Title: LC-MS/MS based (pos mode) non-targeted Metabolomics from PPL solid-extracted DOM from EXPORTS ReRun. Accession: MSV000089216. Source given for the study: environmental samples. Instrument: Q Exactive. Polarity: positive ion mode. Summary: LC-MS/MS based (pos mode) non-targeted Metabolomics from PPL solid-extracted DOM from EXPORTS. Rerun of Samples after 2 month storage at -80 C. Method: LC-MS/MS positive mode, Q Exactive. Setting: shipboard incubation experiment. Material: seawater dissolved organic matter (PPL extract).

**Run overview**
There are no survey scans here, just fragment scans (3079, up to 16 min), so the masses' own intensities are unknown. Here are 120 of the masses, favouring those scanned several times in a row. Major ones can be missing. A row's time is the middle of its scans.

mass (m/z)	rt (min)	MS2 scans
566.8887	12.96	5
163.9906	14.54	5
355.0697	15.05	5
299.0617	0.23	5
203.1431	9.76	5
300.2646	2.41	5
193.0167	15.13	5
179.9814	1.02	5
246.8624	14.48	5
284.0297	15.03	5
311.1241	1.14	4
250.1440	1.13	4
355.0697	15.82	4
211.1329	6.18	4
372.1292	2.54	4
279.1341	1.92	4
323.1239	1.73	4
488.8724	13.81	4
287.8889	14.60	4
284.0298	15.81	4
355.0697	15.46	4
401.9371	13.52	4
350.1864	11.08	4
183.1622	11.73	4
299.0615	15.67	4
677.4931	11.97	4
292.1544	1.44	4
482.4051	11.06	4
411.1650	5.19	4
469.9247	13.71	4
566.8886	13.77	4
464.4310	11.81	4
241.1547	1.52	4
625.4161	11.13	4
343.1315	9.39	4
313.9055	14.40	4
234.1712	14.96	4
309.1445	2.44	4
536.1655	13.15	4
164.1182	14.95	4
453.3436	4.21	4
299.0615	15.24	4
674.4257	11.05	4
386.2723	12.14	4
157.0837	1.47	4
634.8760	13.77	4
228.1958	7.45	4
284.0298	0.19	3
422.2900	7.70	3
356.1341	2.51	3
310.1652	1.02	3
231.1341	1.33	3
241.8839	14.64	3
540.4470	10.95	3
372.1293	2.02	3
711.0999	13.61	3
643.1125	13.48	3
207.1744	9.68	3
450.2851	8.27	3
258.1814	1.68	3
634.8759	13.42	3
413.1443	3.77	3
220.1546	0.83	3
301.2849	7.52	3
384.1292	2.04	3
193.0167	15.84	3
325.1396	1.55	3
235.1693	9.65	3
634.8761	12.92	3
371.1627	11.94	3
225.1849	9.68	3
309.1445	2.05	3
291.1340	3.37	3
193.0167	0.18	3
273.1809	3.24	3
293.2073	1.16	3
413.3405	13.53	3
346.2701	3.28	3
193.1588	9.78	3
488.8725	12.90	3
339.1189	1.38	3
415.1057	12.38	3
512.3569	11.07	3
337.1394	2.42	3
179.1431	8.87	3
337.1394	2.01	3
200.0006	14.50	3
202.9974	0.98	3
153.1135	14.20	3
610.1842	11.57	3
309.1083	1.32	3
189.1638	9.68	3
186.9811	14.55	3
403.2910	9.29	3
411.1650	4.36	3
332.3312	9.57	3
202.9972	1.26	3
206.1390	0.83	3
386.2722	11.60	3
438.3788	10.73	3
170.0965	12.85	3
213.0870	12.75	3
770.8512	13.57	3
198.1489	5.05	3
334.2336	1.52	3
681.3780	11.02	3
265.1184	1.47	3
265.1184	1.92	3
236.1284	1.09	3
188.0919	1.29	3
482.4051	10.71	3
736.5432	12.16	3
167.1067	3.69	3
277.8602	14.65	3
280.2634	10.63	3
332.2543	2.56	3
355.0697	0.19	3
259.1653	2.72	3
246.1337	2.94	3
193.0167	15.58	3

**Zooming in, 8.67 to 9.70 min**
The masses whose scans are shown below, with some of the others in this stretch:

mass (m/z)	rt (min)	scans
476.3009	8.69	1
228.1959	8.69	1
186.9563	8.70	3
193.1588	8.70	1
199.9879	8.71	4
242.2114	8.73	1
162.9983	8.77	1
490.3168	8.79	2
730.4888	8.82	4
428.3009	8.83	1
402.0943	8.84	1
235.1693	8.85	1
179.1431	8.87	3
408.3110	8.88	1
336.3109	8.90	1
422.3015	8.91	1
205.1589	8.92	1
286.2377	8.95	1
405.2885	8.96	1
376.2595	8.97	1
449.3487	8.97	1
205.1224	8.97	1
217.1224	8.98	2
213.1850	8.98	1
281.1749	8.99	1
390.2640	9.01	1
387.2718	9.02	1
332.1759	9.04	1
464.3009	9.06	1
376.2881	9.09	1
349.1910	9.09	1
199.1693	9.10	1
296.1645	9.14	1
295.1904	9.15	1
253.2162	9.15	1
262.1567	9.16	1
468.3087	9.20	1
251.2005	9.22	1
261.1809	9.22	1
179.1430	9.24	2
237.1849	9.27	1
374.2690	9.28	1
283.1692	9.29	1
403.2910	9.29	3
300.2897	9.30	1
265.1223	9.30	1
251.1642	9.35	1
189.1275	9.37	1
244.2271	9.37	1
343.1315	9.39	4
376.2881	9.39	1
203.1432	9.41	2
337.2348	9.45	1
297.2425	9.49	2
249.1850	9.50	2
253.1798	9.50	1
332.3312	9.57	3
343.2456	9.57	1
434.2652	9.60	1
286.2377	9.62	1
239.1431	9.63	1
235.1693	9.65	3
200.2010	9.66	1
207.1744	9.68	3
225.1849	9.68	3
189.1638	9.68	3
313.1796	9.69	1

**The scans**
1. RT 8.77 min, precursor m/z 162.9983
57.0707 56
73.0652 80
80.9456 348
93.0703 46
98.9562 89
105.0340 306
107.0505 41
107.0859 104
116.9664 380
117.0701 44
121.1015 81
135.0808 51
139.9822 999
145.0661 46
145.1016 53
Likely inorganic or metal-containing ion. This scan alone may not settle the call. Estimated probability 0.78.

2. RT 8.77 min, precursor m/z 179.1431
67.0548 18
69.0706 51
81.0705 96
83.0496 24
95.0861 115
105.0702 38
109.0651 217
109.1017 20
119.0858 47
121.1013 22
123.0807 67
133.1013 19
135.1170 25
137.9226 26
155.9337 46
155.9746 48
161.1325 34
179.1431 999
Likely formula C12H18O ([M+H]+, ion C12H19O+). Estimated probability 0.84.
Assigned peaks: m/z 67.0548 C5H7+; m/z 69.0706 C5H9+; m/z 81.0705 C6H9+ (C6H10O lost); m/z 83.0496 C5H7O+ (C7H12 lost); m/z 95.0861 C7H11+ (C5H8O lost); m/z 105.0702 C8H9+ (C4H10O lost); m/z 109.0651 C7H9O+ (C5H10 lost); m/z 109.1017 C8H13+ (C4H6O lost); m/z 119.0858 C9H11+ (C3H8O lost); m/z 121.1013 C9H13+ (C3H6O lost); m/z 123.0807 C8H11O+ (C4H8 lost); m/z 133.1013 C10H13+ (C2H6O lost); m/z 135.1170 C10H15+ (C2H4O lost); m/z 161.1325 C12H17+ (H2O lost); m/z 179.1431 C12H19O+ (precursor)

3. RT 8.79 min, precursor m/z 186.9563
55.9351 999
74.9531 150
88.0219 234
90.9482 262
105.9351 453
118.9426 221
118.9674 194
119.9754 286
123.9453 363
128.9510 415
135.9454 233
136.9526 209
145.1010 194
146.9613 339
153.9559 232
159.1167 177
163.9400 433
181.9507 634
Likely inorganic or metal-containing ion. Estimated probability 0.80.

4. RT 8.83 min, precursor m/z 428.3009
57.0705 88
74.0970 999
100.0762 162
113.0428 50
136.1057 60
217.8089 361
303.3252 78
Tentative composition C23H42NO6+. This scan alone may not settle the call. Estimated probability 0.90.
Assigned peaks: m/z 57.0705 C4H9+; m/z 74.0970 C4H12N+; m/z 100.0762 C5H10NO+

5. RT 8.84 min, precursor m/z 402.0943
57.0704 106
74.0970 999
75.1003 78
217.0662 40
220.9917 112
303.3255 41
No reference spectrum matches. Formula candidates: C13H21N3NaO8S+ 0.19. Fragments with one fitting formula: 74.0970 C4H12N+, 57.0704 C4H9+.

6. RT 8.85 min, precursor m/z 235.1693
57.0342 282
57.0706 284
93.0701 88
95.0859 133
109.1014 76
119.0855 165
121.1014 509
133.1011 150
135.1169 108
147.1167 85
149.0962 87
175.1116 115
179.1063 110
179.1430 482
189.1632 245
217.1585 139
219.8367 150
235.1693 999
Likely formula C15H22O2 ([M+H]+, ion C15H23O2+). Estimated probability 0.87.
Assigned peaks: m/z 57.0342 C3H5O+; m/z 57.0706 C4H9+; m/z 93.0701 C7H9+; m/z 95.0859 C7H11+; m/z 109.1014 C8H13+; m/z 119.0855 C9H11+; m/z 121.1014 C9H13+; m/z 133.1011 C10H13+; m/z 135.1169 C10H15+; m/z 147.1167 C11H15+ (C4H8O2 lost); m/z 149.0962 C10H13O+ (C5H10O lost); m/z 175.1116 C12H15O+ (C3H8O lost); m/z 179.1063 C11H15O2+ (C4H8 lost); m/z 179.1430 C12H19O+ (C3H4O lost); m/z 217.1585 C15H21O+ (H2O lost); m/z 235.1693 C15H23O2+ (precursor)

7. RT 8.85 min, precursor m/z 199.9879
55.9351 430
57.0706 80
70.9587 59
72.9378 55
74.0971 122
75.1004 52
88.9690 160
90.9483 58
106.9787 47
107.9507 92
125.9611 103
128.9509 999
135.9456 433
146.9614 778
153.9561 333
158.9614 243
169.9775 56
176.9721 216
Likely inorganic or metal-containing ion. Estimated probability 0.80.

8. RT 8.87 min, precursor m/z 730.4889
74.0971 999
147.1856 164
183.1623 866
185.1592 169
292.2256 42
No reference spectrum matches. Formula candidates: C42H68NO9+ 0.69. If right, neutral C42H67NO9, [M+H]+. Fragments with one fitting formula: 74.0971 C4H12N+.

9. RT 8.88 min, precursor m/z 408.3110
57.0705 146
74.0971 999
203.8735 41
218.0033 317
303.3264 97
Tentative composition C24H42NO4+. Estimated probability 0.68.
Assigned peaks: m/z 57.0705 C4H9+; m/z 74.0971 C4H12N+

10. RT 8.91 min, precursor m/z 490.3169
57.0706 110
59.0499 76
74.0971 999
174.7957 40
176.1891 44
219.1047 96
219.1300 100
Tentative composition C28H44NO6+. This scan alone may not settle the call. Estimated probability 0.76.
Assigned peaks: m/z 57.0706 C4H9+; m/z 59.0499 C3H7O+; m/z 74.0971 C4H12N+

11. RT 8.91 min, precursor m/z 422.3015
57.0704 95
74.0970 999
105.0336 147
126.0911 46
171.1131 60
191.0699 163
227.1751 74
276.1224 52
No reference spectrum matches. Formula candidates: C23H40N3O4+ 0.84. If right, neutral C23H39N3O4, [M+H]+. Assuming C23H40N3O4+: assigned ions: 227.1751 C12H23N2O2+, 191.0699 C11H11O3+, 171.1131 C8H15N2O2+, 126.0911 C7H12NO+, 105.0336 C7H5O+, 74.0970 C4H12N+, 57.0704 C4H9+.

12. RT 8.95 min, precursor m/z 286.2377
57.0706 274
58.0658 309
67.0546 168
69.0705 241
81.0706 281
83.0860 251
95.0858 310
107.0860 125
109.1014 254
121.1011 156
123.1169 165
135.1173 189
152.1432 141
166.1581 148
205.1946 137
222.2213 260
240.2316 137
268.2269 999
Tentatively Gly-C14:0, CCCCCCCCCCCCCC(=O)NCC(=O)O or a related isomer (C16H31NO3, [M+H]+). Estimated probability 0.52.
Assigned peaks: m/z 57.0706 C4H9+; m/z 58.0658 C3H8N+; m/z 67.0546 C5H7+; m/z 69.0705 C5H9+; m/z 81.0706 C6H9+; m/z 83.0860 C6H11+; m/z 95.0858 C7H11+; m/z 107.0860 C8H11+; m/z 109.1014 C8H13+; m/z 121.1011 C9H13+; m/z 123.1169 C9H15+; m/z 135.1173 C10H15+; m/z 152.1432 C10H18N+; m/z 205.1946 C15H25+; m/z 222.2213 C15H28N+ (CH2O2 + H2O lost); m/z 268.2269 C16H30NO2+ (H2O lost)

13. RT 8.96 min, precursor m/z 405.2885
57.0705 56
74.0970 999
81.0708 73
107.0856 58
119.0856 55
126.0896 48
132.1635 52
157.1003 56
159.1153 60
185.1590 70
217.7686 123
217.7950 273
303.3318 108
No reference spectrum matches. Formula: undetermined. Fragments with one fitting formula: 119.0856 C9H11+, 107.0856 C8H11+, 74.0970 C4H12N+.

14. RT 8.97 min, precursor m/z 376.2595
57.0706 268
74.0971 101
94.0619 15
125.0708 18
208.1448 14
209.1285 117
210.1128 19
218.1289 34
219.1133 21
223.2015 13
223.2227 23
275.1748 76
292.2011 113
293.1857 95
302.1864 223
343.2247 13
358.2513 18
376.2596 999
[M+H]+ of C21H33N3O3, probably CC(C)(C)C(=O)Nc1cc(NC(=O)C(C)(C)C)cc(NC(=O)C(C)(C)C)c1. Estimated probability 0.74. Likely class: Benzene and substituted derivatives.
Structure candidates for C21H33N3O3 [M+H]+, most likely first: 74% CC(C)(C)C(=O)Nc1cc(NC(=O)C(C)(C)C)cc(NC(=O)C(C)(C)C)c1; 26% something else
Assigned peaks: m/z 57.0706 C4H9+; m/z 74.0971 C4H12N+; m/z 125.0708 C6H9N2O+; m/z 208.1448 C11H18N3O+; m/z 209.1285 C11H17N2O2+; m/z 210.1128 C11H16NO3+; m/z 218.1289 C12H16N3O+; m/z 219.1133 C12H15N2O2+; m/z 293.1857 C16H25N2O3+ (C5H9N lost); m/z 302.1864 C17H24N3O2+ (C4H10O lost); m/z 376.2596 C21H34N3O3+ (precursor)

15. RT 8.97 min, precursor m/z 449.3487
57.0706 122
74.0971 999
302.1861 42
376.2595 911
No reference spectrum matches. Formula candidates: C25H45N4O3+ 0.68. If right, neutral C25H44N4O3, [M+H]+. Assuming C25H45N4O3+: fragments: 376.2595 C21H34N3O3+, 74.0971 C4H12N+, 57.0706 C4H9+.

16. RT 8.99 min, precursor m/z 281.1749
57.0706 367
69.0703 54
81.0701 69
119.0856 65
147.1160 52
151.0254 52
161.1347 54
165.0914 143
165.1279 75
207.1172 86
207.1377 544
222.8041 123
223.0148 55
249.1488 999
Composition C16H25O4+; not identified further. Estimated probability 1.00.
Assigned peaks: m/z 57.0706 C4H9+; m/z 69.0703 C5H9+; m/z 81.0701 C6H9+; m/z 119.0856 C9H11+; m/z 165.0914 C10H13O2+; m/z 165.1279 C11H17O+; m/z 207.1377 C13H19O2+ (C3H6O2 lost); m/z 249.1488 C15H21O3+ (CH4O lost)

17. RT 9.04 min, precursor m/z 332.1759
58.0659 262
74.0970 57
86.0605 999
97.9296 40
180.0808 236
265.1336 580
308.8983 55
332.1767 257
C21H22N3O+ fits the precursor's mass; [M+H]+ of C21H21N3O. Structure not assigned.
Assigned peaks: m/z 58.0659 C3H8N+; m/z 74.0970 C4H12N+; m/z 86.0605 C4H8NO+; m/z 180.0808 C13H10N+; m/z 265.1336 C17H17N2O+ (C4H5N lost); m/z 332.1767 C21H22N3O+ (precursor)

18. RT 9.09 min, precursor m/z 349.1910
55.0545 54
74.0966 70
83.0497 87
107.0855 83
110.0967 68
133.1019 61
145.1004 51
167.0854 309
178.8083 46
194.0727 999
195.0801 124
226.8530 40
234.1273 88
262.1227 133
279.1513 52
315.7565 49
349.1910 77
Composition C22H25N2O2+; not identified further. Estimated probability 0.98.
Assigned peaks: m/z 55.0545 C4H7+; m/z 74.0966 C4H12N+; m/z 83.0497 C5H7O+; m/z 107.0855 C8H11+; m/z 110.0967 C7H12N+; m/z 133.1019 C10H13+; m/z 167.0854 C13H11+; m/z 194.0727 C14H10O+•; m/z 195.0801 C14H11O+; m/z 234.1273 C17H16N+; m/z 262.1227 C18H16NO+ (C4H9NO lost); m/z 349.1910 C22H25N2O2+ (precursor)

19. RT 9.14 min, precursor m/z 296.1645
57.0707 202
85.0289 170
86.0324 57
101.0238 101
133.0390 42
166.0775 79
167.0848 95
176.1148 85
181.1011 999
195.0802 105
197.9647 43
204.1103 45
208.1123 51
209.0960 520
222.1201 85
Composition C19H22NO2+; not identified further. Estimated probability 1.00.
Assigned peaks: m/z 57.0707 C4H9+; m/z 85.0289 C4H5O2+; m/z 181.1011 C14H13+; m/z 195.0802 C14H11O+; m/z 208.1123 C15H14N+ (C4H8O2 lost); m/z 209.0960 C15H13O+ (C4H9NO lost)

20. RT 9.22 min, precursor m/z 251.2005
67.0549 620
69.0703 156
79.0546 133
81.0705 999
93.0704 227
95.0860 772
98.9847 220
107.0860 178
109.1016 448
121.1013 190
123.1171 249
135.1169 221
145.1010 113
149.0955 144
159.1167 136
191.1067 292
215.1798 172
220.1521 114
Composition C16H27O2+; not identified further. Estimated probability 1.00. Likely class: Fatty Acyls.
Assigned peaks: m/z 67.0549 C5H7+; m/z 69.0703 C5H9+; m/z 79.0546 C6H7+; m/z 81.0705 C6H9+; m/z 93.0704 C7H9+; m/z 95.0860 C7H11+; m/z 107.0860 C8H11+; m/z 109.1016 C8H13+; m/z 121.1013 C9H13+; m/z 123.1171 C9H15+; m/z 135.1169 C10H15+; m/z 149.0955 C10H13O+; m/z 215.1798 C16H23+ (2 H2O lost)

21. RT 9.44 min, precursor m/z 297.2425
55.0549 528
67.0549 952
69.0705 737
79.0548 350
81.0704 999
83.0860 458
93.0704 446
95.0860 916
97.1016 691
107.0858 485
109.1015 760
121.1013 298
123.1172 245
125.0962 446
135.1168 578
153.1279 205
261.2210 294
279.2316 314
A weak lead: FA 18:1;O2, C18H34O4, [M+H-H2O]+. Estimated probability 0.54.
Assigned peaks: m/z 55.0549 C4H7+; m/z 67.0549 C5H7+; m/z 69.0705 C5H9+; m/z 79.0548 C6H7+; m/z 81.0704 C6H9+; m/z 83.0860 C6H11+; m/z 93.0704 C7H9+; m/z 95.0860 C7H11+; m/z 97.1016 C7H13+; m/z 107.0858 C8H11+; m/z 109.1015 C8H13+; m/z 121.1013 C9H13+; m/z 123.1172 C9H15+; m/z 125.0962 C8H13O+; m/z 135.1168 C10H15+; m/z 153.1279 C10H17O+; m/z 261.2210 C18H29O+ (2 H2O lost); m/z 279.2316 C18H31O2+ (H2O lost)

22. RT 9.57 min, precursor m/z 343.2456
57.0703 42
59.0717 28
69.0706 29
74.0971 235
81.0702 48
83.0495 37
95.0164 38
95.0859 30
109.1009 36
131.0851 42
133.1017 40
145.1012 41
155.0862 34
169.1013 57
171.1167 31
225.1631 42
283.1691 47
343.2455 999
Composition C17H36NaO5+; not identified further. Another ion of the same compound would help confirm this.

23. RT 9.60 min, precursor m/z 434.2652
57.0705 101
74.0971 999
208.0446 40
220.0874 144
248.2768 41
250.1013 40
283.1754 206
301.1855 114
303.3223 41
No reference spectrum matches. Formula: undetermined. Fragments with one fitting formula: 74.0971 C4H12N+, 57.0705 C4H9+.

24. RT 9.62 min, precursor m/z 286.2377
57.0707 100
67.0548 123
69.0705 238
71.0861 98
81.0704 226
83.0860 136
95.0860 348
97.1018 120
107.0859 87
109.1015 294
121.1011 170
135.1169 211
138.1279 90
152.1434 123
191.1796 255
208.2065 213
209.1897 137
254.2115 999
Likely formula C16H31NO3 ([M+H]+, ion C16H32NO3+). Estimated probability 0.97.
Assigned peaks: m/z 57.0707 C4H9+; m/z 67.0548 C5H7+; m/z 69.0705 C5H9+; m/z 71.0861 C5H11+; m/z 81.0704 C6H9+; m/z 83.0860 C6H11+; m/z 95.0860 C7H11+; m/z 97.1018 C7H13+; m/z 107.0859 C8H11+; m/z 109.1015 C8H13+; m/z 121.1011 C9H13+; m/z 135.1169 C10H15+; m/z 138.1279 C9H16N+; m/z 152.1434 C10H18N+; m/z 191.1796 C14H23+; m/z 208.2065 C14H26N+ (C2H6O3 lost); m/z 209.1897 C14H25O+ (C2H7NO2 lost); m/z 254.2115 C15H28NO2+ (CH4O lost)

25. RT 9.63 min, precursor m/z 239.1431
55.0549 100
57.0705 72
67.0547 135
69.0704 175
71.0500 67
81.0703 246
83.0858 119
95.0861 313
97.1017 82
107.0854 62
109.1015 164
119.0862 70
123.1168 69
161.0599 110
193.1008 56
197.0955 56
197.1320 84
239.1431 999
Composition C17H19O+; not identified further. Estimated probability 0.98.
Assigned peaks: m/z 55.0549 C4H7+; m/z 57.0705 C4H9+; m/z 67.0547 C5H7+; m/z 69.0704 C5H9+; m/z 71.0500 C4H7O+; m/z 81.0703 C6H9+; m/z 83.0858 C6H11+; m/z 95.0861 C7H11+; m/z 97.1017 C7H13+; m/z 107.0854 C8H11+; m/z 109.1015 C8H13+; m/z 119.0862 C9H11+; m/z 123.1168 C9H15+; m/z 193.1008 C15H13+ (C2H6O lost); m/z 239.1431 C17H19O+ (precursor)

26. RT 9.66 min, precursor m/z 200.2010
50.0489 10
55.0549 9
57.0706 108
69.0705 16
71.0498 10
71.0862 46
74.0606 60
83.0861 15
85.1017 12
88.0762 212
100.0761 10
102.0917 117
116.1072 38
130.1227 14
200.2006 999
[M+H]+ of C12H25NO; probably Dodecanamide, CCCCCCCCCCCC(N)=O or a near isomer. Estimated probability 0.76. Likely class: Fatty Acyls.
Assigned peaks: m/z 55.0549 C4H7+; m/z 57.0706 C4H9+; m/z 69.0705 C5H9+; m/z 71.0498 C4H7O+; m/z 71.0862 C5H11+; m/z 74.0606 C3H8NO+; m/z 83.0861 C6H11+; m/z 85.1017 C6H13+; m/z 88.0762 C4H10NO+; m/z 100.0761 C5H10NO+; m/z 102.0917 C5H12NO+ (C7H14 lost); m/z 116.1072 C6H14NO+ (C6H12 lost); m/z 130.1227 C7H16NO+ (C5H10 lost); m/z 200.2006 C12H26NO+ (precursor)

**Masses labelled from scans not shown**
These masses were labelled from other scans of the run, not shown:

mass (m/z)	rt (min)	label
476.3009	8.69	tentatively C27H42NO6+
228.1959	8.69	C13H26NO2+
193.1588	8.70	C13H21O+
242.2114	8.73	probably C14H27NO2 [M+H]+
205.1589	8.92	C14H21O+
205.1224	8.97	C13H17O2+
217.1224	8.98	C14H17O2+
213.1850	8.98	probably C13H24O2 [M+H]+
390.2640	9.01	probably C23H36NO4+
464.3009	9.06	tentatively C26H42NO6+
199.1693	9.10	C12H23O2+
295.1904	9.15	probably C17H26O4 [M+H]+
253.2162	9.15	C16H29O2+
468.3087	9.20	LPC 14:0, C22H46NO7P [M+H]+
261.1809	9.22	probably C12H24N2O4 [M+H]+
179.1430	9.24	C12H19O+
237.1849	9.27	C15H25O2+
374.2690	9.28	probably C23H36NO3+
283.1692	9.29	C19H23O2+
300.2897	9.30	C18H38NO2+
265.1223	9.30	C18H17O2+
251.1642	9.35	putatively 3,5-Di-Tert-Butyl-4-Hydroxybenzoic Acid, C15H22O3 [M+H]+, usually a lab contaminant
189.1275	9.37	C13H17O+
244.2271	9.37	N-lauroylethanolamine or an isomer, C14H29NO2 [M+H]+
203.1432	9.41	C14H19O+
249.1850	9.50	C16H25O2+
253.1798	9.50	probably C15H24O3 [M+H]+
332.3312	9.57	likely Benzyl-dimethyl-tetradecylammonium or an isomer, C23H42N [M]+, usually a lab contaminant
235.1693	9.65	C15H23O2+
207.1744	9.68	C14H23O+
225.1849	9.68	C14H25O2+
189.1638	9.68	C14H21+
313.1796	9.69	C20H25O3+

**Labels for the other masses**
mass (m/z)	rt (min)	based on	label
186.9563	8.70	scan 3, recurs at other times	probably an inorganic or metal-containing ion (perhaps background, or a peak's tail)
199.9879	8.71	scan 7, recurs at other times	probably an inorganic or metal-containing ion (perhaps background, or a peak's tail)
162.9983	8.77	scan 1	probably an inorganic or metal-containing ion
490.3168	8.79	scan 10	tentatively C28H44NO6+
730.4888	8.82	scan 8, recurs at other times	unknown (perhaps background, or a peak's tail)
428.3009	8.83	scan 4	tentatively C23H42NO6+
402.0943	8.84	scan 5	unknown
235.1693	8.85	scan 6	probably C15H22O2 [M+H]+
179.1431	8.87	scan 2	probably C12H18O [M+H]+
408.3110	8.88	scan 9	tentatively C24H42NO4+
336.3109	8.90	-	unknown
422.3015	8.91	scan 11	unknown
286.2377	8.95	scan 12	tentatively Gly-C14:0 or an isomer, C16H31NO3 [M+H]+
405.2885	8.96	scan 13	unknown
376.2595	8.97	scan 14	likely CC(C)(C)C(=O)Nc1cc(NC(=O)C(C)(C)C)cc(NC(=O)C(C)(C)C)c1, C21H33N3O3 [M+H]+, usually a lab contaminant
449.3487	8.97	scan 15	unknown
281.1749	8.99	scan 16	C16H25O4+
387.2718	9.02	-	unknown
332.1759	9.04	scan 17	probably C21H21N3O [M+H]+
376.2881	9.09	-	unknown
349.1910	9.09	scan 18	C22H25N2O2+
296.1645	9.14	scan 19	C19H22NO2+
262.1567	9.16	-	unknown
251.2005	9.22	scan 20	C16H27O2+
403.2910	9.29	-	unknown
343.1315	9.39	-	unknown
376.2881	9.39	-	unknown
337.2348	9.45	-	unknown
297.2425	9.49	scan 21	tentatively FA 18:1;O2, C18H34O4 [M+H-H2O]+
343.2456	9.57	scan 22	probably C17H36NaO5+
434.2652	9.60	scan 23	unknown
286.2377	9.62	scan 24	probably C16H31NO3 [M+H]+
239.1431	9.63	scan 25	C17H19O+
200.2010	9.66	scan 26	likely Dodecanamide or an isomer, C12H25NO [M+H]+, usually a lab contaminant